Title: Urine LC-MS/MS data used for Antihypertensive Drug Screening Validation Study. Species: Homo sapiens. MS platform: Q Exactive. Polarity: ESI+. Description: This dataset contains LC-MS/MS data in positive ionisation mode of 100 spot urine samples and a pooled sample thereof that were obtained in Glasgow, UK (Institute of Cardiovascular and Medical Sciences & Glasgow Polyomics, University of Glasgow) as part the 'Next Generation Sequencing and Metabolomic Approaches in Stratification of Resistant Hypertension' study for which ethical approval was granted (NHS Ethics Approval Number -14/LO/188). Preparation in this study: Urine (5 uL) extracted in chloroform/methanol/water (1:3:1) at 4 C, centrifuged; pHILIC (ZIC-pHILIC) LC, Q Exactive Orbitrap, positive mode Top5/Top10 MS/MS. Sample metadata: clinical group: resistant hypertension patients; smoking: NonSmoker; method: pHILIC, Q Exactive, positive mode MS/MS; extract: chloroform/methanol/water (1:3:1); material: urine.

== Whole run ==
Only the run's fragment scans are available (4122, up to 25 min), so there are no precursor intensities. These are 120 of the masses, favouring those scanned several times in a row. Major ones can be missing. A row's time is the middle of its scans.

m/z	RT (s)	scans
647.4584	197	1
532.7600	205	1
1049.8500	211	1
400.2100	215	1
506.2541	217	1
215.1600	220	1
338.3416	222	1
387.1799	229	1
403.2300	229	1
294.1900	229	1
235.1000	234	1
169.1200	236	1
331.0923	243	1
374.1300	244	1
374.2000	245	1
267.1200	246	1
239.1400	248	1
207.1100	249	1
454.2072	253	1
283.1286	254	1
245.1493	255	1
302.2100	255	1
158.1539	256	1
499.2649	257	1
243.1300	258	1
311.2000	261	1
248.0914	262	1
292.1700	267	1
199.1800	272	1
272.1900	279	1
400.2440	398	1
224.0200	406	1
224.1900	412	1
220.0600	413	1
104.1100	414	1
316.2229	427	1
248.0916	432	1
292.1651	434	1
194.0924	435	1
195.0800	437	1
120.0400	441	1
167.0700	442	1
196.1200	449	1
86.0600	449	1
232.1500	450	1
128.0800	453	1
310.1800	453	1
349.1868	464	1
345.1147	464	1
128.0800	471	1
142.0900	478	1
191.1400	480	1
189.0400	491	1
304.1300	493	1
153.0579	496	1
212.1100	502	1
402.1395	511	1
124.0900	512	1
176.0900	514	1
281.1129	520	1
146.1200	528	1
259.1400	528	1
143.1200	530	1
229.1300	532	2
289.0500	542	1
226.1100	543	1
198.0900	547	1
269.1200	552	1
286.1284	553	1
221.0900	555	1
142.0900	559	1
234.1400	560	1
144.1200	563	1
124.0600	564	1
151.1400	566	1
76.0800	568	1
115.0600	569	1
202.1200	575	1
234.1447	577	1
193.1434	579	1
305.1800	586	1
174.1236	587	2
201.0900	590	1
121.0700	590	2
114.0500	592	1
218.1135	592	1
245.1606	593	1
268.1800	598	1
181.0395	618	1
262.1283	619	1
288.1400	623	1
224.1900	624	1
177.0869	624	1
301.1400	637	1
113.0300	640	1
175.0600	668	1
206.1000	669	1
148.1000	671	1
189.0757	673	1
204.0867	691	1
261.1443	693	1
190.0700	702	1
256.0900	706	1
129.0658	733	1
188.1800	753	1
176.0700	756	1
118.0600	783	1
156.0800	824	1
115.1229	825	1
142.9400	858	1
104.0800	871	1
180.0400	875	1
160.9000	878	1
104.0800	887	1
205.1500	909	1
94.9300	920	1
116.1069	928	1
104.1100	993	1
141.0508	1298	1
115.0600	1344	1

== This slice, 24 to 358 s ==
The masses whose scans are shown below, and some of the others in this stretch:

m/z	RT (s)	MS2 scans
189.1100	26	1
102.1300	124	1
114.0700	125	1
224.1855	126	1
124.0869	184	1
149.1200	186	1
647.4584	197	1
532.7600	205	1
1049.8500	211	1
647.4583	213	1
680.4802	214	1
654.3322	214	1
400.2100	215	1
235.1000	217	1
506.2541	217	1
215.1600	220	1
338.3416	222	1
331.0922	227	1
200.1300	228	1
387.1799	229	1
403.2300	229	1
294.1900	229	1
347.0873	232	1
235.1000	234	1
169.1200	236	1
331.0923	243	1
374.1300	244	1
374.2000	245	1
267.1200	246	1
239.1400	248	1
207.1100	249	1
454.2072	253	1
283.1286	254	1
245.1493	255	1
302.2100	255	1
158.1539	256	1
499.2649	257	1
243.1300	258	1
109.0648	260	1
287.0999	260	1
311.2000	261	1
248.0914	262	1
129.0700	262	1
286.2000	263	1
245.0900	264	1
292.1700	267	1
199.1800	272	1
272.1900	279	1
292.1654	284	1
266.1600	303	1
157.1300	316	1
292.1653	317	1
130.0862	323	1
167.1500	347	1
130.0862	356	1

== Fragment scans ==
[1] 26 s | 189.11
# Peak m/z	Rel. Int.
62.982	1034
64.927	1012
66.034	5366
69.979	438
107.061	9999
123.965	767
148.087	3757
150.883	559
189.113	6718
By mass alone: 107.061 C6H7N2+, 66.034 C4H4N+. No formula scored well. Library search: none.

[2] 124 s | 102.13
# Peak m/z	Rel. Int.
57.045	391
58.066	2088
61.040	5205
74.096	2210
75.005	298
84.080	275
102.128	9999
By mass alone: 58.066 C3H8N+. No formula scored well. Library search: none.

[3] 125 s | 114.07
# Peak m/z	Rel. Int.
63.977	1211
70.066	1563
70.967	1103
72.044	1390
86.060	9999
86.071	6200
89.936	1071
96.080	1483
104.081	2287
No formula scored well. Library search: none.

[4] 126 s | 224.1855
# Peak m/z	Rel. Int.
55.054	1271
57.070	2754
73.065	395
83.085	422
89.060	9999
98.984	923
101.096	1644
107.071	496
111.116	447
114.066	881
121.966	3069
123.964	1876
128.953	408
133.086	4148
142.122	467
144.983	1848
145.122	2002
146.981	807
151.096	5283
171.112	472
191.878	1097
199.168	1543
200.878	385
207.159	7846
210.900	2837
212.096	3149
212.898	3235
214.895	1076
No formula scored well. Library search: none.

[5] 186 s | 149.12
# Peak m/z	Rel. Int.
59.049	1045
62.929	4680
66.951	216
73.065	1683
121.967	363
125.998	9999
No formula scored well. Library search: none.

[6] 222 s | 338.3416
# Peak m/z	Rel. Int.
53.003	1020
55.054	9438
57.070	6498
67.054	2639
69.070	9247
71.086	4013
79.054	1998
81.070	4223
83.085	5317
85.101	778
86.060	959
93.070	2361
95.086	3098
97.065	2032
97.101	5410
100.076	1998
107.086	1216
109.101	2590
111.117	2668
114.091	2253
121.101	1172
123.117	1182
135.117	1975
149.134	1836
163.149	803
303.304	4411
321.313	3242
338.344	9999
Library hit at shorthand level: FA 22:1 amide | C22H43NO | [M+H]+.
Annotated peaks:
338.344 C22H44NO+ (precursor)
303.304 C22H39+ (H2O + NH3 lost)
163.149 C12H19+
149.134 C11H17+
135.117 C10H15+
123.117 C9H15+
121.101 C9H13+
114.091 C6H12NO+
111.117 C8H15+
109.101 C8H13+
107.086 C8H11+
100.076 C5H10NO+
97.101 C7H13+
97.065 C6H9O+
95.086 C7H11+
93.070 C7H9+
86.060 C4H8NO+
85.101 C6H13+
83.085 C6H11+
81.070 C6H9+
79.054 C6H7+
71.086 C5H11+
69.070 C5H9+
67.054 C5H7+
57.070 C4H9+
55.054 C4H7+

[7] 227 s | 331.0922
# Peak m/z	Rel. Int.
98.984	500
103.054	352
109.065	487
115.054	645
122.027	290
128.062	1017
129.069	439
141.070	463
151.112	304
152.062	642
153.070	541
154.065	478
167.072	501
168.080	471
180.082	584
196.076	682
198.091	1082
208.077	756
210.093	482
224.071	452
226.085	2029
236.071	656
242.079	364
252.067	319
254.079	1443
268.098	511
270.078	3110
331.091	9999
By mass alone: 141.070 C11H9+, 115.054 C9H7+, 109.065 C7H9O+, 103.054 C8H7+. No formula scored well. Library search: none.

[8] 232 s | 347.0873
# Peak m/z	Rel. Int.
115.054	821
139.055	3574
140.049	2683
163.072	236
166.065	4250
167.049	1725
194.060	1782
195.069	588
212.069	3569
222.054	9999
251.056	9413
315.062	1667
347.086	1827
By mass alone: 139.055 C11H7+, 115.054 C9H7+. No formula scored well. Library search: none.

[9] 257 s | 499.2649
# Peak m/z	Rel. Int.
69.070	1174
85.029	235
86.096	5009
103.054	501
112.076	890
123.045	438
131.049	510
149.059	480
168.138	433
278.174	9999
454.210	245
By mass alone: 112.076 C6H10NO+, 86.096 C5H12N+, 69.070 C5H9+. Possible markers: 86.096 (leucine or isoleucine immonium). No formula scored well. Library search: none.

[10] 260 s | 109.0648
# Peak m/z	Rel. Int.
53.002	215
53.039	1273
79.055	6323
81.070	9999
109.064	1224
[M+H]+ of C7H8O. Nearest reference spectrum Benzyl alcohol, OCc1ccccc1; the fit is partial, so an isomer is as likely.
Annotated peaks:
109.064 C7H9O+ (precursor)
81.070 C6H9+ (CO lost)
79.055 C6H7+ (CH2O lost)
53.039 C4H5+ (C3H4O lost)

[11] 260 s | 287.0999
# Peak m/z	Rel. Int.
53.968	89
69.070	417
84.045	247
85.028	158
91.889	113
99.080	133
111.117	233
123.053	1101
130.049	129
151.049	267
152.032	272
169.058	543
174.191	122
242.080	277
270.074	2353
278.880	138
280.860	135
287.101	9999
Tentative: Phenylacetylglutamine (C13H16N2O4, [M+Na]+), NC(=O)CCC(NC(=O)Cc1ccccc1)C(=O)O, or a close isomer.
Annotated peaks:
287.101 C13H16N2NaO4+ (precursor)
270.074 C13H13NNaO4+ (NH3 lost)
169.058 C5H10N2NaO3+
152.032 C5H7NNaO3+
151.049 C5H8N2NaO2+
123.053 C4H8N2NaO+

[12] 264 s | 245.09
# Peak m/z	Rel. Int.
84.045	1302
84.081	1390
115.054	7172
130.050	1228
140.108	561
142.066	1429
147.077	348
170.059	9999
By mass alone: 130.050 C5H8NO3+, 115.054 C9H7+, 84.081 C5H10N+, 84.045 C4H6NO+. No formula scored well. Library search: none.

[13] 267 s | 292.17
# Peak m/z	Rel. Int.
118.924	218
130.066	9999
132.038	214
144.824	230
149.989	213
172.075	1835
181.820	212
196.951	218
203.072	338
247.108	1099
By mass alone: 130.066 C9H8N+. Possible markers: 130.066 (indole methylene). No formula scored well. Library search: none.

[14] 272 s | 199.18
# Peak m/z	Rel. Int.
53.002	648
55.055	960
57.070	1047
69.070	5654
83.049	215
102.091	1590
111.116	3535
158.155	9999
By mass alone: 111.116 C8H15+, 102.091 C5H12NO+, 69.070 C5H9+, 57.070 C4H9+. No formula scored well. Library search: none.

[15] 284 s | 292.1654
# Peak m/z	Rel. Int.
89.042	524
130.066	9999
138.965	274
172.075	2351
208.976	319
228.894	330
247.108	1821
By mass alone: 130.066 C9H8N+. Possible markers: 130.066 (indole methylene). No formula scored well. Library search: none.

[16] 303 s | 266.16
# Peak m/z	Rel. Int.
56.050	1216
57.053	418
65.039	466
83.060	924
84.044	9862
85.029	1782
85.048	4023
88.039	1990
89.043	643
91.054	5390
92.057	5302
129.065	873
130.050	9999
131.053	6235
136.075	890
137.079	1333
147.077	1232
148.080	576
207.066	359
By mass alone: 88.039 C3H6NO2+, 83.060 C4H7N2+, 56.050 C3H6N+. No formula scored well. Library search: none.

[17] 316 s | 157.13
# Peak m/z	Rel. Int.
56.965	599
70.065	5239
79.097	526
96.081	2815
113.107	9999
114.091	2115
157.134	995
By mass alone: 113.107 C6H13N2+. No formula scored well. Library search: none.

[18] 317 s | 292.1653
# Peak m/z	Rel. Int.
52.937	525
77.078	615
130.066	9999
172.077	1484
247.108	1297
By mass alone: 130.066 C9H8N+. Possible markers: 130.066 (indole methylene). No formula scored well. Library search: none.

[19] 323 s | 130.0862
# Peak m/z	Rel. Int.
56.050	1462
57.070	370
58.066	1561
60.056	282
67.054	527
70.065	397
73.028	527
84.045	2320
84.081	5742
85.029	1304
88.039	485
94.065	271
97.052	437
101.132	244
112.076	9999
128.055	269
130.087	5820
Level 3: C6H11NO2 | [M+H]+ | N,N-Dimethylacetoacetamide or isomer | CC(=O)CC(=O)N(C)C.
Annotated peaks:
130.087 C6H12NO2+ (precursor)
112.076 C6H10NO+ (H2O lost)
85.029 C4H5O2+ (C2H7N lost)
84.081 C5H10N+ (CH2O2 lost)
70.065 C4H8N+ (C2H4O2 lost)
56.050 C3H6N+ (C3H6O2 lost)

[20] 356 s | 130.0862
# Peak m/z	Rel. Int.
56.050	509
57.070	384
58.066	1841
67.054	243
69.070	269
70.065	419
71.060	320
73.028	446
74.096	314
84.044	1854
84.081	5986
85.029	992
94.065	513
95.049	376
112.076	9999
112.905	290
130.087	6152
Level 3: C6H11NO2 | [M+H]+ | N,N-Dimethylacetoacetamide or isomer | CC(=O)CC(=O)N(C)C.
Annotated peaks:
130.087 C6H12NO2+ (precursor)
112.076 C6H10NO+ (H2O lost)
85.029 C4H5O2+ (C2H7N lost)
84.081 C5H10N+ (CH2O2 lost)
70.065 C4H8N+ (C2H4O2 lost)
56.050 C3H6N+ (C3H6O2 lost)

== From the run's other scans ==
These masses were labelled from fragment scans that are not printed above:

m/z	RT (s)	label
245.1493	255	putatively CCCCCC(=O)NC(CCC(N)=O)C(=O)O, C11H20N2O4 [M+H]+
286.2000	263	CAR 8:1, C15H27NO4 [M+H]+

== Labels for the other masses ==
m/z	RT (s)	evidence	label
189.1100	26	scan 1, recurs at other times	no label (perhaps background, or a peak's tail)
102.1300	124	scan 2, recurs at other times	no label (perhaps background, or a peak's tail)
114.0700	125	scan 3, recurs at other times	no label (perhaps background, or a peak's tail)
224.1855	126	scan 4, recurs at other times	no label (perhaps background, or a peak's tail)
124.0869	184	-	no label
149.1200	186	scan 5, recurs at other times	no label (perhaps background, or a peak's tail)
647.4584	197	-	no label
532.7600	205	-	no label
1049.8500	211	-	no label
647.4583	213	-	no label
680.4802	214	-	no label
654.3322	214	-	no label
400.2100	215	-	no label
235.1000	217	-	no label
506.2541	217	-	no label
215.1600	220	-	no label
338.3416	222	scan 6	putatively FA 22:1 amide, C22H43NO [M+H]+, usually a lab contaminant
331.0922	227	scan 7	no label
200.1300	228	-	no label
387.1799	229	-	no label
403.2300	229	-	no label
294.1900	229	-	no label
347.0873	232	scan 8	no label
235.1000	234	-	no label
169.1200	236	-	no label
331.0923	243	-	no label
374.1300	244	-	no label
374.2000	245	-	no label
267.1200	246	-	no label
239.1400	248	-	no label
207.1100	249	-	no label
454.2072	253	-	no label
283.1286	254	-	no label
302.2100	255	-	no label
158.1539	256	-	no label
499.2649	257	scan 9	no label
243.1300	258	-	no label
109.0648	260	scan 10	tentatively Benzyl alcohol or an isomer, C7H8O [M+H]+
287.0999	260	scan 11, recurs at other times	tentatively Phenylacetylglutamine or an isomer, C13H16N2O4 [M+Na]+ (perhaps background, or a peak's tail)
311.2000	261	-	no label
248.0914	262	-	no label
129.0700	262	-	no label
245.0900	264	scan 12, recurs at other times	no label (perhaps background, or a peak's tail)
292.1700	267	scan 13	no label
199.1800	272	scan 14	no label
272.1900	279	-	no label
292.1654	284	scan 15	no label
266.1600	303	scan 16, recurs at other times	no label (perhaps background, or a peak's tail)
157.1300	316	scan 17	no label
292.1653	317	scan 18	no label
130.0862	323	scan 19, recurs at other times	tentatively N,N-Dimethylacetoacetamide or an isomer, C6H11NO2 [M+H]+ (perhaps background, or a peak's tail)
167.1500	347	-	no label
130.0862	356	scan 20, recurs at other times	tentatively N,N-Dimethylacetoacetamide or an isomer, C6H11NO2 [M+H]+ (perhaps background, or a peak's tail)